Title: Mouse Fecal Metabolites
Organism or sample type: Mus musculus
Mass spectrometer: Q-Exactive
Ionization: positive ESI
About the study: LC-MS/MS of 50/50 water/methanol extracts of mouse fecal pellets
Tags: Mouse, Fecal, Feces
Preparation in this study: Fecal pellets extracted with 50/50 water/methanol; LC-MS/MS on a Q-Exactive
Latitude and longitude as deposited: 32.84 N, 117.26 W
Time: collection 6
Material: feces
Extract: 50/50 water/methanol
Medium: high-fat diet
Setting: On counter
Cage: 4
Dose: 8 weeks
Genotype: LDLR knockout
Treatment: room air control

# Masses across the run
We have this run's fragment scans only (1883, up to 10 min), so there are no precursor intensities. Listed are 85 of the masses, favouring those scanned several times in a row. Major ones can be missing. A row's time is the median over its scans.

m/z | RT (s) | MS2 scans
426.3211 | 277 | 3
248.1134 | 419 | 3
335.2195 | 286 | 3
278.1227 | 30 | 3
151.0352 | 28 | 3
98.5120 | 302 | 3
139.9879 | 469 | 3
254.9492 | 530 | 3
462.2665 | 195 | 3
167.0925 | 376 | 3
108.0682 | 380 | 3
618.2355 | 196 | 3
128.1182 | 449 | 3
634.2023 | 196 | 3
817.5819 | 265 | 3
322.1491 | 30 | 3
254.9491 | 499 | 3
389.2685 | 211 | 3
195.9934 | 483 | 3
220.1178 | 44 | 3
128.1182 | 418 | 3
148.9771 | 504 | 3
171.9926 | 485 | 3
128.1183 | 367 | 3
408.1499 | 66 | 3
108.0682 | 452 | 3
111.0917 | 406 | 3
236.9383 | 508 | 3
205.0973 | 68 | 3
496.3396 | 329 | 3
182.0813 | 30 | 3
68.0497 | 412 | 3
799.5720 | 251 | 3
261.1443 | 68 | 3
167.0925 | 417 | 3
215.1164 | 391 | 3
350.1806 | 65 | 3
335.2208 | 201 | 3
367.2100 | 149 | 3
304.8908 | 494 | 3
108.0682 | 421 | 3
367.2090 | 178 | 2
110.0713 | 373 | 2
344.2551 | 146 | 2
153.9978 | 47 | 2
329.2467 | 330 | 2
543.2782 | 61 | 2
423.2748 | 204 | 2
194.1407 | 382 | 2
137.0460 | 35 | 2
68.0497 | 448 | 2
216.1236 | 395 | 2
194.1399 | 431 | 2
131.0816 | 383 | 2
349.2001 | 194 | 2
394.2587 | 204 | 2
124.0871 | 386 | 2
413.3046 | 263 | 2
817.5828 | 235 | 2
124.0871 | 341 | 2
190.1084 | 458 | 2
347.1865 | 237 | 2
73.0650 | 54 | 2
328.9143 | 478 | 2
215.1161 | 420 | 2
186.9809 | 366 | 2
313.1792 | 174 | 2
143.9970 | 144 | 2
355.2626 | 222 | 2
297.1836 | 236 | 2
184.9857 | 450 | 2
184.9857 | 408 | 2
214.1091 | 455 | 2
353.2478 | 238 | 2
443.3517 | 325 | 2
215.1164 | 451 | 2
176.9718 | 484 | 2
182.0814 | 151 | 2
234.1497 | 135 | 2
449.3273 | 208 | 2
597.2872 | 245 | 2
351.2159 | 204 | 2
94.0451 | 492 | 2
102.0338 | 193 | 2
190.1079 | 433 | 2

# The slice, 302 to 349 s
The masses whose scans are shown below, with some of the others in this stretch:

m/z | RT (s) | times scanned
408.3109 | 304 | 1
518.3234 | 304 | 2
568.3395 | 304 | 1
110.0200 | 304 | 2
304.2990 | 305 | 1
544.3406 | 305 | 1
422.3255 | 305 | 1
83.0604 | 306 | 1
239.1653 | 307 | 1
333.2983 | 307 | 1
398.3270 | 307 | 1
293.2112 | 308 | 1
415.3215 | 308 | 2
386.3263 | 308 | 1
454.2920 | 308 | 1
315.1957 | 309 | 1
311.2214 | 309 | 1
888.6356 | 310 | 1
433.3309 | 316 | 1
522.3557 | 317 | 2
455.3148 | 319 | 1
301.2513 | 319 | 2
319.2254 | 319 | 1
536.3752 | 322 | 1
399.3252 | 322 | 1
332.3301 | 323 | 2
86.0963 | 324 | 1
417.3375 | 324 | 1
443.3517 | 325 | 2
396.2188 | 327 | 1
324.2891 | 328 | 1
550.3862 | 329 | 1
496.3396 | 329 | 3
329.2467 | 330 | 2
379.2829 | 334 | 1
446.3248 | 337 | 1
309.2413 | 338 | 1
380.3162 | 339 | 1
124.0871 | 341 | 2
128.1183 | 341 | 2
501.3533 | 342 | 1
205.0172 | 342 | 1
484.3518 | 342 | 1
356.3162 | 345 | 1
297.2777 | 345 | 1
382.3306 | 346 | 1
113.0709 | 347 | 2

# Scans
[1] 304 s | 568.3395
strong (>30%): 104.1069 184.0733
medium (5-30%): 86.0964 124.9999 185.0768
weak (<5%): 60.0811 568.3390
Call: Level 3: LPC 22:6 | C30H50NO7P | [M+H]+.
Peak formulas, by exact mass: 60.0811: C3H10N+ | 86.0964: C5H12N+ | 104.1069: C5H14NO+ | 124.9999: C2H6O4P+ | 184.0733: C5H15NO4P+ | 568.3390: C30H51NO7P+ precursor

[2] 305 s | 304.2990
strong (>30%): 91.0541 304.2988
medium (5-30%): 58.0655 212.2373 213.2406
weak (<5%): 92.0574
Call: Benzododecinium, CCCCCCCCCCCC[N+](C)(C)Cc1ccccc1 or a close isomer (C21H38N, [M]+). Likely class: Benzene and substituted derivatives.
Peak formulas, by exact mass: 58.0655: C3H8N+ | 91.0541: C7H7+ | 212.2373: C14H30N+ loss of C7H8 | 304.2988: C21H38N+ precursor

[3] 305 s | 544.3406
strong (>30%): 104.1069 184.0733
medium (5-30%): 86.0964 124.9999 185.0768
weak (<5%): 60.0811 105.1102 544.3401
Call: Fragments are those of a lysophosphatidylcholine. Mass fits LPC 20:4, C28H50NO7P, as [M+H]+.
Peak formulas, by exact mass: 60.0811: C3H10N+ | 86.0964: C5H12N+ | 104.1069: C5H14NO+ | 124.9999: C2H6O4P+ | 184.0733: C5H15NO4P+ | 544.3401: C28H51NO7P+ precursor

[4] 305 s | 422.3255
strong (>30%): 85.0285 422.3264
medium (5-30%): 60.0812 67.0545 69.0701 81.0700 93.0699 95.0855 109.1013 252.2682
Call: Composition C25H44NO4+; not identified further. Likely class: Fatty Acyls.
Peak formulas, by exact mass: 60.0812: C3H10N+ | 67.0545: C5H7+ | 69.0701: C5H9+ | 81.0700: C6H9+ | 85.0285: C4H5O2+ | 93.0699: C7H9+ | 95.0855: C7H11+ | 109.1013: C8H13+ | 252.2682: C17H34N+ | 422.3264: C25H44NO4+ precursor

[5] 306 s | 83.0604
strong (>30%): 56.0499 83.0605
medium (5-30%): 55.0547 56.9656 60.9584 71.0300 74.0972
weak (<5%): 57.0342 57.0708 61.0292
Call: Ion C4H7N2+, likely [M+H]+ of C4H6N2; structure open.
Structure candidates for C4H6N2 [M+H]+, most likely first: Fomepizole, Cc1cn[nH]c1 (0.48) | 4-methylimidazole, Cc1cnc[nH]1 (0.06) | other (0.46)
Peak formulas, by exact mass: 56.0499: C3H6N+ loss of HCN | 83.0605: C4H7N2+ precursor

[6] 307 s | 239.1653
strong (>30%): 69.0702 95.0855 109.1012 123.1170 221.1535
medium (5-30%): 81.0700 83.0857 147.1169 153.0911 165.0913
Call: Composition C14H23O3+; not identified further.
Peak formulas, by exact mass: 69.0702: C5H9+ | 81.0700: C6H9+ | 83.0857: C6H11+ | 95.0855: C7H11+ | 109.1012: C8H13+ | 123.1170: C9H15+ | 147.1169: C11H15+ loss of C3H8O3 | 153.0911: C9H13O2+ loss of C5H10O | 165.0913: C10H13O2+ loss of C4H10O | 221.1535: C14H21O2+ loss of H2O

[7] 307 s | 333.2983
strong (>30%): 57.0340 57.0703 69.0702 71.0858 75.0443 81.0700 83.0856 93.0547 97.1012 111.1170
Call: Ion C19H41O4+, likely [M+H]+ of C19H40O4; structure open.
Structure candidates for C19H40O4 [M+H]+, most likely first: 1-O-(1-hydroxyhexadecyl)-glycerol, CCCCCCCCCCCCCCCC(O)OCC(O)CO (0.07) | 1-O-(2R-hydroxy-hexadecyl)-glycerol, CCCCCCCCCCCCCCC(O)COCC(O)CO (0.04) | other (0.89)
Peak formulas, by exact mass: 57.0340: C3H5O+ | 57.0703: C4H9+ | 69.0702: C5H9+ | 71.0858: C5H11+ | 75.0443: C3H7O2+ | 81.0700: C6H9+ | 83.0856: C6H11+ | 93.0547: C3H9O3+ | 97.1012: C7H13+ | 111.1170: C8H15+

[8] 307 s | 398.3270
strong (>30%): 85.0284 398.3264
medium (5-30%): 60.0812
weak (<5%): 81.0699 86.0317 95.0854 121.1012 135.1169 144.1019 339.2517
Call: Level 3: CAR 16:1 | C23H43NO4 | [M+H]+.
Peak formulas, by exact mass: 60.0812: C3H10N+ | 85.0284: C4H5O2+ | 398.3264: C23H44NO4+ precursor

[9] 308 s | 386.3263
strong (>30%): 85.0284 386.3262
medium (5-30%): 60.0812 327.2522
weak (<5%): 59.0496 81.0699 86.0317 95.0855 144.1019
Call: Lipid: CAR 15:0 (C22H43NO4, [M+H]+).
Peak formulas, by exact mass: 60.0812: C3H10N+ | 85.0284: C4H5O2+ | 327.2522: C19H35O4+ loss of C3H9N | 386.3262: C22H44NO4+ precursor

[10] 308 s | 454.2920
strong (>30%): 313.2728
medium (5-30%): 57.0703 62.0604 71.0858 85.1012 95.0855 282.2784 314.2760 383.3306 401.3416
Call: lysophosphatidylethanolamine; LPE 16:0; C21H44NO7P; [M+H]+.
Peak formulas, by exact mass: 57.0703: C4H9+ | 62.0604: C2H8NO+ | 71.0858: C5H11+ | 85.1012: C6H13+ | 95.0855: C7H11+ | 282.2784: C18H36NO+ | 313.2728: C19H37O3+

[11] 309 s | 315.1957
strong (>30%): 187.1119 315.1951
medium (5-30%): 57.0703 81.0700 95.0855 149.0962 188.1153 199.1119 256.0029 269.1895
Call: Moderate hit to 1,4a-dimethyl-9-oxo-7-propan-2-yl-3,4,10,10a-tetrahydro-2H-phenanthrene-1-carboxylic acid, c1cc(C(C)C)cc2c1C1(C)CCCC(C)(C(=O)O)C1CC2=O; C20H26O3 as [M+H]+. The formula is firmer than the structure. Class: Prenol lipids.
Peak formulas, by exact mass: 187.1119: C13H15O+ | 199.1119: C14H15O+ | 269.1895: C19H25O+ loss of CH2O2 | 315.1951: C20H27O3+ precursor

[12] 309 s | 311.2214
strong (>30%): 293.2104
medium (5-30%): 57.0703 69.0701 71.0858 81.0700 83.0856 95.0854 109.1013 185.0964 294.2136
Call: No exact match. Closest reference: FA 18:1;O2 ([M+H-H2O]+ 297.2424), shifted by +13.9793 (+O -H2). (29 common, 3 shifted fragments) That gives C18H31O4+. The formula is firmer than the structure.
Peak formulas, by exact mass: 57.0703: C4H9+ | 69.0701: C5H9+ | 71.0858: C5H11+ | 81.0700: C6H9+ | 83.0856: C6H11+ | 95.0854: C7H11+ | 109.1013: C8H13+ | 293.2104: C18H29O3+ loss of H2O

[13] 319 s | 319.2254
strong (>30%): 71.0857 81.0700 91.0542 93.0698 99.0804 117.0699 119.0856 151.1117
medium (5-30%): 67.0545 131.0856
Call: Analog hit: FA 20:4;O | [M+H-H2O]+ | delta +15.9949 | +O. (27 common, 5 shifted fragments) That gives C20H31O3+. Treat the relationship as a lead only.
Peak formulas, by exact mass: 67.0545: C5H7+ | 71.0857: C5H11+ | 81.0700: C6H9+ | 91.0542: C7H7+ | 93.0698: C7H9+ | 99.0804: C6H11O+ | 117.0699: C9H9+ | 119.0856: C9H11+ | 131.0856: C10H11+ | 151.1117: C10H15O+

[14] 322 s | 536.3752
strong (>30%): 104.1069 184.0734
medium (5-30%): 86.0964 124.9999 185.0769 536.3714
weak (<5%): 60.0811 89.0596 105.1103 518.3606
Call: Ion C27H55NO7P+, likely [M+H]+ of C27H54NO7P; structure open. Likely class: Glycerophospholipids.
Structure candidates for C27H54NO7P [M+H]+, most likely first: CCCCCCC1CC1CCCCCCCCCC(=O)OCC(O)COP(=O)([O-])OCC[N+](C)(C)C (0.13) | other (0.87)
Peak formulas, by exact mass: 60.0811: C3H10N+ | 86.0964: C5H12N+ | 104.1069: C5H14NO+ | 124.9999: C2H6O4P+ | 184.0734: C5H15NO4P+ | 536.3714: C27H55NO7P+ precursor

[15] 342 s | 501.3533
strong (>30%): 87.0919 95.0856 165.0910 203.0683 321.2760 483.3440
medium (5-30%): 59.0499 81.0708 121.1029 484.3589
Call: Ion C29H50NaO5+, likely [M+Na]+ of C29H50O5; structure open. Likely class: Prenol lipids. This scan alone may not settle the call.
Structure candidates for C29H50O5 [M+Na]+, most likely first: CC1=C(C)C2(OO)OC(C)(CCCC(C)CCCC(C)CCCC(C)C)CCC23OC3(C)C1=O (0.08) | CC1=C2CCC(C)(CCCC(C)CCCC(C)CCCC(C)C)OC2(OO)C2(C)OC2(C)C1=O (0.06) | CC1=C(CCC(C)(O)CCCC(C)CCCC(C)CCCC(C)C)C(=O)C(CO)=C(CO)C1=O (0.04) | CC1=C(C)C(=O)C2(CCC(C)(CCCC(C)CCCC(C)CCCC(C)CO)O2)C(C)(O)C1=O (in silico) (0.04) | other (0.78)
Peak formulas, by exact mass: 59.0499: C3H7O+ | 81.0708: C6H9+ | 95.0856: C7H11+ | 165.0910: C10H13O2+ | 203.0683: C10H12NaO3+ | 321.2760: C19H38NaO2+ | 483.3440: C29H48NaO4+ loss of H2O

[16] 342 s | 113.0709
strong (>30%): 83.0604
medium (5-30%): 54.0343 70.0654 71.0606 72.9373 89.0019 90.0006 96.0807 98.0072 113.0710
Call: Ion C5H9N2O+, likely [M+H]+ of C5H8N2O; structure open.
Peak formulas, by exact mass: 54.0343: C3H4N+ loss of C2H5NO | 70.0654: C4H8N+ loss of HNCO | 71.0606: C3H7N2+ loss of C2H2O | 83.0604: C4H7N2+ loss of CH2O | 113.0710: C5H9N2O+ precursor

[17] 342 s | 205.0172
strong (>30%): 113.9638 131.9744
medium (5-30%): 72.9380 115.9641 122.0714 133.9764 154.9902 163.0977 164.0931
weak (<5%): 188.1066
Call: Reads as iron adduct ion (FeC7H9N4+).

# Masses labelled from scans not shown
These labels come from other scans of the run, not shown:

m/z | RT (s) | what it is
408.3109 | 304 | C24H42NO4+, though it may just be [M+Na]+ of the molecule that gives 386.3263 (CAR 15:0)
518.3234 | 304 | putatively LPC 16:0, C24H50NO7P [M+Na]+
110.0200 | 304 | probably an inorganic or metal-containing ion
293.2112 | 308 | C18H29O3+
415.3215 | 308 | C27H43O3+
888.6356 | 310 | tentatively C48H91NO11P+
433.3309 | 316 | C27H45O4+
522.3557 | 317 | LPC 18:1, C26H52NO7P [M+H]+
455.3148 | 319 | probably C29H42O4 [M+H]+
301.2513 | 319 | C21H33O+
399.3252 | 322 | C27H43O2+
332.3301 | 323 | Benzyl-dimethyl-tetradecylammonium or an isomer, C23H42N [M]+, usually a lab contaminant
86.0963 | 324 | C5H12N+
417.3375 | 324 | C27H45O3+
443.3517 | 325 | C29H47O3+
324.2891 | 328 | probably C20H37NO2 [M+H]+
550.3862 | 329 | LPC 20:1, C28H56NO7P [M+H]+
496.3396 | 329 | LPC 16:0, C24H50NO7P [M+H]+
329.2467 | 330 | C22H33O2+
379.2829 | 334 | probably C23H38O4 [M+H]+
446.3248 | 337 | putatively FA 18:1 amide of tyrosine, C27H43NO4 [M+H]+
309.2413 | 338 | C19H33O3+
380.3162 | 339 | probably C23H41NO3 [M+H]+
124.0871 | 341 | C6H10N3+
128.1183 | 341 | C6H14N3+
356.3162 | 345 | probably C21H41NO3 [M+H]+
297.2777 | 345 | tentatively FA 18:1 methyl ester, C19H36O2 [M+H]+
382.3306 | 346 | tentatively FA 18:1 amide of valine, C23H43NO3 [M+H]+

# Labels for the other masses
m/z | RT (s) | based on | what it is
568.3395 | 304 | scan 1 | LPC 22:6, C30H50NO7P [M+H]+
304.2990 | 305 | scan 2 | Benzododecinium or an isomer, C21H38N [M]+, usually a lab contaminant
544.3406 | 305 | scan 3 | LPC 20:4, C28H50NO7P [M+H]+
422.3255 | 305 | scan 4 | C25H44NO4+
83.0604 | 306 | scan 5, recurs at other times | probably C4H6N2 [M+H]+ (perhaps background, or a peak's tail)
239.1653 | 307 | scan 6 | C14H23O3+
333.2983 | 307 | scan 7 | probably C19H40O4 [M+H]+
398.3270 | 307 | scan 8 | CAR 16:1, C23H43NO4 [M+H]+
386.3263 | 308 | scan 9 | CAR 15:0, C22H43NO4 [M+H]+
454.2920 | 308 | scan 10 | LPE 16:0, C21H44NO7P [M+H]+
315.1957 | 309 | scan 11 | tentatively 1,4a-dimethyl-9-oxo-7-propan-2-yl-3,4,10,10a-tetrahydro-2H-phenanthrene-1-carboxylic acid or an isomer, C20H26O3 [M+H]+
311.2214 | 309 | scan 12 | C18H31O4+
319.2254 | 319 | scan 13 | C20H31O3+
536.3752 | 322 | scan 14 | probably C27H54NO7P [M+H]+
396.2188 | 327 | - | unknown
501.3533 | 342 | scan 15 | probably C29H50O5 [M+Na]+
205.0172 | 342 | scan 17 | probably an iron adduct ion
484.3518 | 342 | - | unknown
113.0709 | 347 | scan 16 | probably C5H8N2O [M+H]+